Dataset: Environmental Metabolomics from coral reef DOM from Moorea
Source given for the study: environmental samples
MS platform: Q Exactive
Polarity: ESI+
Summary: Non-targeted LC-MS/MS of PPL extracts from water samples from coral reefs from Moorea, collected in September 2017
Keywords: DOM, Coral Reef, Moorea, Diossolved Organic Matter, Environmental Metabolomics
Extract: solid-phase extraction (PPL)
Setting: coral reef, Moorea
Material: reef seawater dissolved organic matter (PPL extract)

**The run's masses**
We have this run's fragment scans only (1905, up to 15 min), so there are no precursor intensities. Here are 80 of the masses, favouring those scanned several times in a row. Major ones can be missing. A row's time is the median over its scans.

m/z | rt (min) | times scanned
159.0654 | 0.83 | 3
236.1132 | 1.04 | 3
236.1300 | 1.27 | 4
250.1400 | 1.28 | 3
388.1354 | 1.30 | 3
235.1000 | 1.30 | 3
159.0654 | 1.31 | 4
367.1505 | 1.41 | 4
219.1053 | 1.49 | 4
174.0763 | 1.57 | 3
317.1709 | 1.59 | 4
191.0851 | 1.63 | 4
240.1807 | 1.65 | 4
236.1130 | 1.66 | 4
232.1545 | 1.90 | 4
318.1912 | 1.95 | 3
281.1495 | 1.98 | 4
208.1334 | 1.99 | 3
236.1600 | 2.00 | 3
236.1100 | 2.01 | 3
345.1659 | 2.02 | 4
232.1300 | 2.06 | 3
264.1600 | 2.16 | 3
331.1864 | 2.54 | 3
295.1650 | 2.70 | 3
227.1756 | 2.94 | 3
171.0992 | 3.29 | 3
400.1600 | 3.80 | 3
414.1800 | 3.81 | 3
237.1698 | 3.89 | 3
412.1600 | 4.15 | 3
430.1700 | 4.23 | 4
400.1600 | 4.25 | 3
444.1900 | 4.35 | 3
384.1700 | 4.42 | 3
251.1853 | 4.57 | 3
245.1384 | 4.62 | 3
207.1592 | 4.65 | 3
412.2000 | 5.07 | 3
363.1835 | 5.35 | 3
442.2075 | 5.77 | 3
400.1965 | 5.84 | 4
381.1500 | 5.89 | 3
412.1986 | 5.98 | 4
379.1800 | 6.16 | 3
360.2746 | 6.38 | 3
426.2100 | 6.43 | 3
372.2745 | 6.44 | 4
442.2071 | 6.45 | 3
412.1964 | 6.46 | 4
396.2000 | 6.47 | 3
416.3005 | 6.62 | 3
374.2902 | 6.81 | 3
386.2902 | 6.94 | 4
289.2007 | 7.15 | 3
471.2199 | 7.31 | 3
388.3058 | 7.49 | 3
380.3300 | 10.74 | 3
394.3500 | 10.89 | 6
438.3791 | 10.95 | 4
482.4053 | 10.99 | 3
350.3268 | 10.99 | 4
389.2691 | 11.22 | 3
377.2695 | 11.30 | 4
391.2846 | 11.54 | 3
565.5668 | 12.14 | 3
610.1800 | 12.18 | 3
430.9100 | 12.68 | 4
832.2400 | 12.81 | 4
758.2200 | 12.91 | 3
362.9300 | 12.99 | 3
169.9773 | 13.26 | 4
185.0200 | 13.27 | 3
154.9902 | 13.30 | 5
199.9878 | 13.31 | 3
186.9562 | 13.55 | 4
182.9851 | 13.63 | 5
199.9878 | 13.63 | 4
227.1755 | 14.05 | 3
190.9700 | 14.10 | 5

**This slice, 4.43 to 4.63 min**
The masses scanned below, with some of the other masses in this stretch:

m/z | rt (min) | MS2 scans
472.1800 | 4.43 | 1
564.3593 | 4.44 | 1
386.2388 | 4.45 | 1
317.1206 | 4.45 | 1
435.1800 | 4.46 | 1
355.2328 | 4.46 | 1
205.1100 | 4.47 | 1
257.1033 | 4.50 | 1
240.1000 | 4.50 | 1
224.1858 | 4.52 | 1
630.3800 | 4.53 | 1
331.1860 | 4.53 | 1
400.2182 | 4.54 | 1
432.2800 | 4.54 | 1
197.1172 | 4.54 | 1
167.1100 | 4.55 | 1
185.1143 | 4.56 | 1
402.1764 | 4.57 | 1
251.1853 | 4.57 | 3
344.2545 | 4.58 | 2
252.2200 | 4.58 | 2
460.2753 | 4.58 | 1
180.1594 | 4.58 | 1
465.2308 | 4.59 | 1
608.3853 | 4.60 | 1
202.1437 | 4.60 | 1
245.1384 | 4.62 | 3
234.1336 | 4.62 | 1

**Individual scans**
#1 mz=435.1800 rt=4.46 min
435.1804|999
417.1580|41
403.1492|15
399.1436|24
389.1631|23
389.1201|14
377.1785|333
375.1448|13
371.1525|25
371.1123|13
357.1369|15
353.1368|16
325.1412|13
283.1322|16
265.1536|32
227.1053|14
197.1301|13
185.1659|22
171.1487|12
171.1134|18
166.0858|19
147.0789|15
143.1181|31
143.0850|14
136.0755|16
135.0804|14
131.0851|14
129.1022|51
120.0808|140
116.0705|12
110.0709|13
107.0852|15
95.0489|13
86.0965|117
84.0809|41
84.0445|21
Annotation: Fragments with one fitting formula: 143.1181 C7H15N2O+, 129.1022 C6H13N2O+, 120.0808 C8H10N+, 86.0965 C5H12N+, 84.0809 C5H10N+, 84.0445 C4H6NO+.

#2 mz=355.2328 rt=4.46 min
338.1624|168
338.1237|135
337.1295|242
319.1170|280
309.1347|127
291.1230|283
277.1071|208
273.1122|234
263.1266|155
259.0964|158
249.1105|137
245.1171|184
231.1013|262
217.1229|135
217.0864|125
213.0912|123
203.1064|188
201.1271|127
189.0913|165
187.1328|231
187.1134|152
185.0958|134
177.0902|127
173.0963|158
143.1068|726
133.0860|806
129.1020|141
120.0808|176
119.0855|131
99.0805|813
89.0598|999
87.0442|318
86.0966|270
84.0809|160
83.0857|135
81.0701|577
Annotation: Fragments with one fitting formula: 143.1068 C8H15O2+, 133.0860 C6H13O3+, 129.1020 C6H13N2O+, 120.0808 C8H10N+, 119.0855 C9H11+, 99.0805 C6H11O+, 89.0598 C4H9O2+, 87.0442 C4H7O2+, 86.0966 C5H12N+, 84.0809 C5H10N+, 83.0857 C6H11+, 81.0701 C6H9+.

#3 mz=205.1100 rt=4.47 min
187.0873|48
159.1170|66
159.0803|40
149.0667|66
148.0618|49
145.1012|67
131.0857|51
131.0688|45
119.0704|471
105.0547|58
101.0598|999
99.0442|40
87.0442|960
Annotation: Fragments with one fitting formula: 159.1170 C12H15+, 145.1012 C11H13+, 131.0857 C10H11+.

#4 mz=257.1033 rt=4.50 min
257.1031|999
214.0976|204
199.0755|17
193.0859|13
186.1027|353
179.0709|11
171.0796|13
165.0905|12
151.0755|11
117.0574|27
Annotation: [M+H]+ of C13H12N4O2, probably Lumiflavin, Cc1cc2nc3c(O)nc(=O)nc-3n(C)c2cc1C. (p = 0.79). Likely class: Pteridines and derivatives.
Ranked candidates for C13H12N4O2 [M+H]+:
- Lumiflavin, Cc1cc2nc3c(O)nc(=O)nc-3n(C)c2cc1C, p=0.79
- not listed, p=0.21
Assigned peaks:
- 257.1031: C13H13N4O2+ (precursor)
- 214.0976: C12H12N3O+ (loss of HNCO)
- 186.1027: C11H12N3+ (loss of C2HNO2)

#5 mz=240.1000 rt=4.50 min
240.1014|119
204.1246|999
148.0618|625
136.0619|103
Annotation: Best ion formula, uncertain: C10H15ClN5+. (p = 0.69).
Assigned peaks:
- 240.1014: C10H15ClN5+ (precursor)
- 204.1246: C10H14N5+ (loss of HCl)
- 148.0618: C6H6N5+ (loss of C4H9Cl)
- 136.0619: C5H6N5+

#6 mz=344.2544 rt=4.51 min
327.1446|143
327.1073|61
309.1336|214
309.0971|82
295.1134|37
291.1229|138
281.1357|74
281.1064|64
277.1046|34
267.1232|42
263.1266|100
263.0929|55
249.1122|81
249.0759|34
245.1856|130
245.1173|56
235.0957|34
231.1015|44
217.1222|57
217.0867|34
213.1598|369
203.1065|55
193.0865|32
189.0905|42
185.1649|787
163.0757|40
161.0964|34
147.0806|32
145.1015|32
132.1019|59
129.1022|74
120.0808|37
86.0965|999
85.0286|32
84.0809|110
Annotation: Likely formula C17H33N3O4 ([M+H]+, ion C17H34N3O4+). (p = 0.82).
Ranked candidates for C17H33N3O4 [M+H]+:
- Ile-Val-Ile, CCC(C)C(N)C(=O)NC(C(=O)NC(C(=O)O)C(C)CC)C(C)C, p=0.13
- Leu-Val-Ile, CCC(C)C(NC(=O)C(NC(=O)C(N)CC(C)C)C(C)C)C(=O)O, p=0.06
- Val-Ile-Ile, CCC(C)C(NC(=O)C(NC(=O)C(N)C(C)C)C(C)CC)C(=O)O, p=0.05
- Val-Ile-Leu, CCC(C)C(NC(=O)C(N)C(C)C)C(=O)NC(CC(C)C)C(=O)O, p=0.05
- not listed, p=0.71
Assigned peaks:
- 245.1856: C12H25N2O3+ (loss of C5H9NO)
- 213.1598: C11H21N2O2+
- 189.0905: C12H13O2+
- 185.1649: C10H21N2O+
- 132.1019: C6H14NO2+
- 129.1022: C6H13N2O+
- 86.0965: C5H12N+
- 84.0809: C5H10N+

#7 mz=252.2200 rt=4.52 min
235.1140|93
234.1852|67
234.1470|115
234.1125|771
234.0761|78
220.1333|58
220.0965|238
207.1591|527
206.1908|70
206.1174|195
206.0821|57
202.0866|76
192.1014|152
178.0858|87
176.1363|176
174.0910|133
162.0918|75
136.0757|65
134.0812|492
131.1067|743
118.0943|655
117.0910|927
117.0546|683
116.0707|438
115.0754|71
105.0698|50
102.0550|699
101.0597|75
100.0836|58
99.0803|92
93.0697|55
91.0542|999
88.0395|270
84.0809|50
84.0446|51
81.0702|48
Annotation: Unknown.

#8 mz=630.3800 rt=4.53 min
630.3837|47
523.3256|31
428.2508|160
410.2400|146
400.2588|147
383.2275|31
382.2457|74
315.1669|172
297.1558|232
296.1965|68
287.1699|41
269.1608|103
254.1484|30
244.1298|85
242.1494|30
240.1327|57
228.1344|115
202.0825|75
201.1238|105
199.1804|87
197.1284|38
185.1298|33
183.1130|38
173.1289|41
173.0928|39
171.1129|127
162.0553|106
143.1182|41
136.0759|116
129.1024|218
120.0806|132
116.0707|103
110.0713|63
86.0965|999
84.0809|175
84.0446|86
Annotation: Fragments with one fitting formula: 171.1129 C8H15N2O2+, 136.0759 C8H10NO+, 129.1024 C6H13N2O+, 120.0806 C8H10N+, 116.0707 C5H10NO2+, 110.0713 C5H8N3+, 86.0965 C5H12N+, 84.0809 C5H10N+, 84.0446 C4H6NO+.

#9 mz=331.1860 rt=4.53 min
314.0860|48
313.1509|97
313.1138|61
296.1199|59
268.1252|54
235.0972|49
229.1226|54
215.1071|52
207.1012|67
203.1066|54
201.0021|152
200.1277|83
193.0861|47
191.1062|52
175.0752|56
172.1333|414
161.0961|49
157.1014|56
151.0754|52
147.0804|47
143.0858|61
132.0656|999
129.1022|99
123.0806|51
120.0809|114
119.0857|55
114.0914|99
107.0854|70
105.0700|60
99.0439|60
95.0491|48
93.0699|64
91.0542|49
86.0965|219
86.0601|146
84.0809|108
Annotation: Best ion formula, uncertain: C15H27N2O6+. (p = 0.54).
Ranked candidates for C15H26N2O6 [M+H]+:
- CC(C)C(NC(=O)OC(C)(C)C)C(=O)N1CC(O)CC1C(=O)O, p=0.07
- CC(C)OC(=O)NC(C(=O)N1CC(O)CC1C(=O)O)C(C)(C)C, p=0.04
- not listed, p=0.89
Assigned peaks:
- 235.0972: C13H15O4+
- 215.1071: C14H15O2+
- 207.1012: C12H15O3+
- 203.1066: C13H15O2+
- 200.1277: C10H18NO3+
- 191.1062: C12H15O2+
- 175.0752: C11H11O2+
- 172.1333: C9H18NO2+
- 161.0961: C11H13O+
- 157.1014: C12H13+
- 151.0754: C9H11O2+
- 147.0804: C10H11O+
- 143.0858: C11H11+
- 132.0656: C5H10NO3+
- 129.1022: C6H13N2O+
- 123.0806: C8H11O+
- 120.0809: C8H10N+
- 119.0857: C9H11+
- 114.0914: C6H12NO+
- 107.0854: C8H11+
- 105.0700: C8H9+
- 99.0439: C5H7O2+
- 95.0491: C6H7O+
- 93.0699: C7H9+
- 91.0542: C7H7+
- 86.0965: C5H12N+
- 86.0601: C4H8NO+
- 84.0809: C5H10N+

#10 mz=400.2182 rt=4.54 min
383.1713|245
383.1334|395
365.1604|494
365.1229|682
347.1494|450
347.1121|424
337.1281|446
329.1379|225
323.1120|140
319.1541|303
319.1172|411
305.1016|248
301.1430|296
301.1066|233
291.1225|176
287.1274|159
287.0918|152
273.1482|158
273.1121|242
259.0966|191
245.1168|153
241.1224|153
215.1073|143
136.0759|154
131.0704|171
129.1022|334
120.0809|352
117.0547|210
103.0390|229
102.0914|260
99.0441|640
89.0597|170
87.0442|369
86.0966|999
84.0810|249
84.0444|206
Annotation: Ion formula C16H34NO10+; adduct and structure open. A better scan would help confirm this. Much of the strong signal is not assigned to this ion.

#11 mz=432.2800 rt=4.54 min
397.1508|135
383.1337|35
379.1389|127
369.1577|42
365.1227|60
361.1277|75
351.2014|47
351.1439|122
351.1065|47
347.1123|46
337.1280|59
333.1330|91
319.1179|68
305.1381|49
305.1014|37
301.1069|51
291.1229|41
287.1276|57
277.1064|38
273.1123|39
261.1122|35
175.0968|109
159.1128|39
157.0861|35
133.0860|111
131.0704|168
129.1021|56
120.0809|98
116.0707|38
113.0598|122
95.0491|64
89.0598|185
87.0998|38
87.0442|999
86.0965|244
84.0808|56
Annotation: Best ion formula, uncertain: C18H42NO10+. (p = 0.86).
Assigned peaks:
- 351.2014: C16H31O8+
- 175.0968: C8H15O4+
- 133.0860: C6H13O3+
- 131.0704: C6H11O3+
- 113.0598: C6H9O2+
- 95.0491: C6H7O+
- 89.0598: C4H9O2+
- 87.0442: C4H7O2+

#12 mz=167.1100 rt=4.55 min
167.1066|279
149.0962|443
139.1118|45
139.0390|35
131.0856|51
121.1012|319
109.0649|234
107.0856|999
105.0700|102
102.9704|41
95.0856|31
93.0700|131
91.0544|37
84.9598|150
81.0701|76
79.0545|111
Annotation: Unassigned.

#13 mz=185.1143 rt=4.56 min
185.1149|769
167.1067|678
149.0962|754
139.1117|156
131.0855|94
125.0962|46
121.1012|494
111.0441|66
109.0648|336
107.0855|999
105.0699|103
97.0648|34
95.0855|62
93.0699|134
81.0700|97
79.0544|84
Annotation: Best ion formula, uncertain: C8H18NaO3+. This ion alone may not settle the call.

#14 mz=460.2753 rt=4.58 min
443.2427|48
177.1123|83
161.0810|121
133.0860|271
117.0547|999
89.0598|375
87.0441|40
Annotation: [M+NH4]+ of C19H38O11, probably COC(=O)COCCOCCOCCOCCOCCOCCOCCOCCO. (p = 0.74). Likely class: Carboxylic acids and derivatives.
Ranked candidates for C19H38O11 [M+NH4]+:
- COC(=O)COCCOCCOCCOCCOCCOCCOCCOCCO, p=0.74
- O=C(O)CCOCCOCCOCCOCCOCCOCCOCCOCCO, p=0.05
- not listed, p=0.21
Assigned peaks:
- 177.1123: C8H17O4+ (piece *CCOCCOCCOCCO)
- 161.0810: C7H13O4+
- 133.0860: C6H13O3+ (piece *CCOCCOCCO)
- 117.0547: C5H9O3+
- 89.0598: C4H9O2+ (piece *CCOCCO)
- 87.0441: C4H7O2+

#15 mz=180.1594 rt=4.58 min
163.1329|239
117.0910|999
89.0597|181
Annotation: [M+NH4]+ of C8H18O3; best candidate, uncertain: Diethylene glycol diethyl ether, CCOCCOCCOCC. (p = 0.54).
Ranked candidates for C8H18O3 [M+NH4]+:
- Diethylene glycol diethyl ether, CCOCCOCCOCC, p=0.54
- 2,2-diethoxy-1-methoxypropane, CCOC(C)(COC)OCC, p=0.11
- 1,1,2-triethoxyethane, CCOCC(OCC)OCC, p=0.03
- 1,1-diethoxy-2-methoxypropane, CCOC(OCC)C(C)OC, p=0.03
- not listed, p=0.29
Assigned peaks:
- 163.1329: C8H19O3+ (loss of NH3)
- 117.0910: C6H13O2+
- 89.0597: C4H9O2+

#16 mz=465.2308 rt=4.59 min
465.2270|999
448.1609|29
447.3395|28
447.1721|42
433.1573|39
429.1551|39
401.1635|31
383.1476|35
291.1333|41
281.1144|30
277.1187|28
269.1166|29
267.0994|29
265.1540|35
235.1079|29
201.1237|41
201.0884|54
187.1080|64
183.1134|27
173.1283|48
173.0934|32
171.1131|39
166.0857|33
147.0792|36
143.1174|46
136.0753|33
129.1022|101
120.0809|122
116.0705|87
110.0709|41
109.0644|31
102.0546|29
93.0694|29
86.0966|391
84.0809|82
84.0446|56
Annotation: Elutes with scan 14, and together they fit one molecule, C19H38O11, as [M+NH4]+ there and [M+Na]+ here. Going by this scan only: Fragments with one fitting formula: 173.1283 C8H17N2O2+, 171.1131 C8H15N2O2+, 136.0753 C8H10NO+, 129.1022 C6H13N2O+, 120.0809 C8H10N+, 116.0705 C5H10NO2+, 110.0709 C5H8N3+, 109.0644 C7H9O+, 102.0546 C4H8NO2+, 93.0694 C7H9+, 86.0966 C5H12N+, 84.0809 C5H10N+, 84.0446 C4H6NO+.

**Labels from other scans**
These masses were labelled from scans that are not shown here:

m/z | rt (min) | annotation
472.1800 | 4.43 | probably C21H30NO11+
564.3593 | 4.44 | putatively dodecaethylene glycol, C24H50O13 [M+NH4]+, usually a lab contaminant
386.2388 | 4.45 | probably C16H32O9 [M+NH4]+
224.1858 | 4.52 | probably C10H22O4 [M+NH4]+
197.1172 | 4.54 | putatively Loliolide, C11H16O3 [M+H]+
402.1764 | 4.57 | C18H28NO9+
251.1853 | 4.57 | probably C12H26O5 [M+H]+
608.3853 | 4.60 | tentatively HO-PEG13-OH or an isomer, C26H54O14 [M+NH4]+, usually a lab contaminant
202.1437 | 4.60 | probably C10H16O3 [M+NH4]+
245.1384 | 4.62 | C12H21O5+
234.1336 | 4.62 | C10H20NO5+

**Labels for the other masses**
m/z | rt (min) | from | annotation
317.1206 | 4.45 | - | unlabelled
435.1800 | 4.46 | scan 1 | unlabelled
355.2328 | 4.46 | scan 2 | unlabelled
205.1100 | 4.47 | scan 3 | unlabelled
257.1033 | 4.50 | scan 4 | likely Lumiflavin, C13H12N4O2 [M+H]+
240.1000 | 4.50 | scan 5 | tentatively C10H15ClN5+
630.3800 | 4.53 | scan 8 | unlabelled
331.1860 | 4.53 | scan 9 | tentatively C15H27N2O6+
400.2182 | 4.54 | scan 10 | probably C16H34NO10+ (the spectrum may be mixed)
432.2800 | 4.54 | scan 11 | tentatively C18H42NO10+
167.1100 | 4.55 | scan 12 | unlabelled
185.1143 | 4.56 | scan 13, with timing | probably [M+Na]+ of the molecule that gives 180.1594 (tentatively Diethylene glycol diethyl ether), usually a lab contaminant
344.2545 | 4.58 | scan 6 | probably C17H33N3O4 [M+H]+
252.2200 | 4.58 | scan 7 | unlabelled
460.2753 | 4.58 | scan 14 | likely COC(=O)COCCOCCOCCOCCOCCOCCOCCOCCO, C19H38O11 [M+NH4]+, usually a lab contaminant
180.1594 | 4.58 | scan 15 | tentatively Diethylene glycol diethyl ether, C8H18O3 [M+NH4]+, usually a lab contaminant
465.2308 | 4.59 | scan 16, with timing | probably [M+Na]+ of the molecule that gives 460.2753 (likely COC(=O)COCCOCCOCCOCCOCCOCCOCCOCCO), usually a lab contaminant

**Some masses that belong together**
- At 4.58 min, 2 masses probably come from one molecule, likely COC(=O)COCCOCCOCCOCCOCCOCCOCCOCCO (C19H38O11), usually a lab contaminant: 460.2753 [M+NH4]+ and 465.2308 [M+Na]+.
- At 4.58 min, 2 masses probably come from one molecule, tentatively Diethylene glycol diethyl ether (C8H18O3), usually a lab contaminant: 180.1594 [M+NH4]+ and 185.1143 [M+Na]+.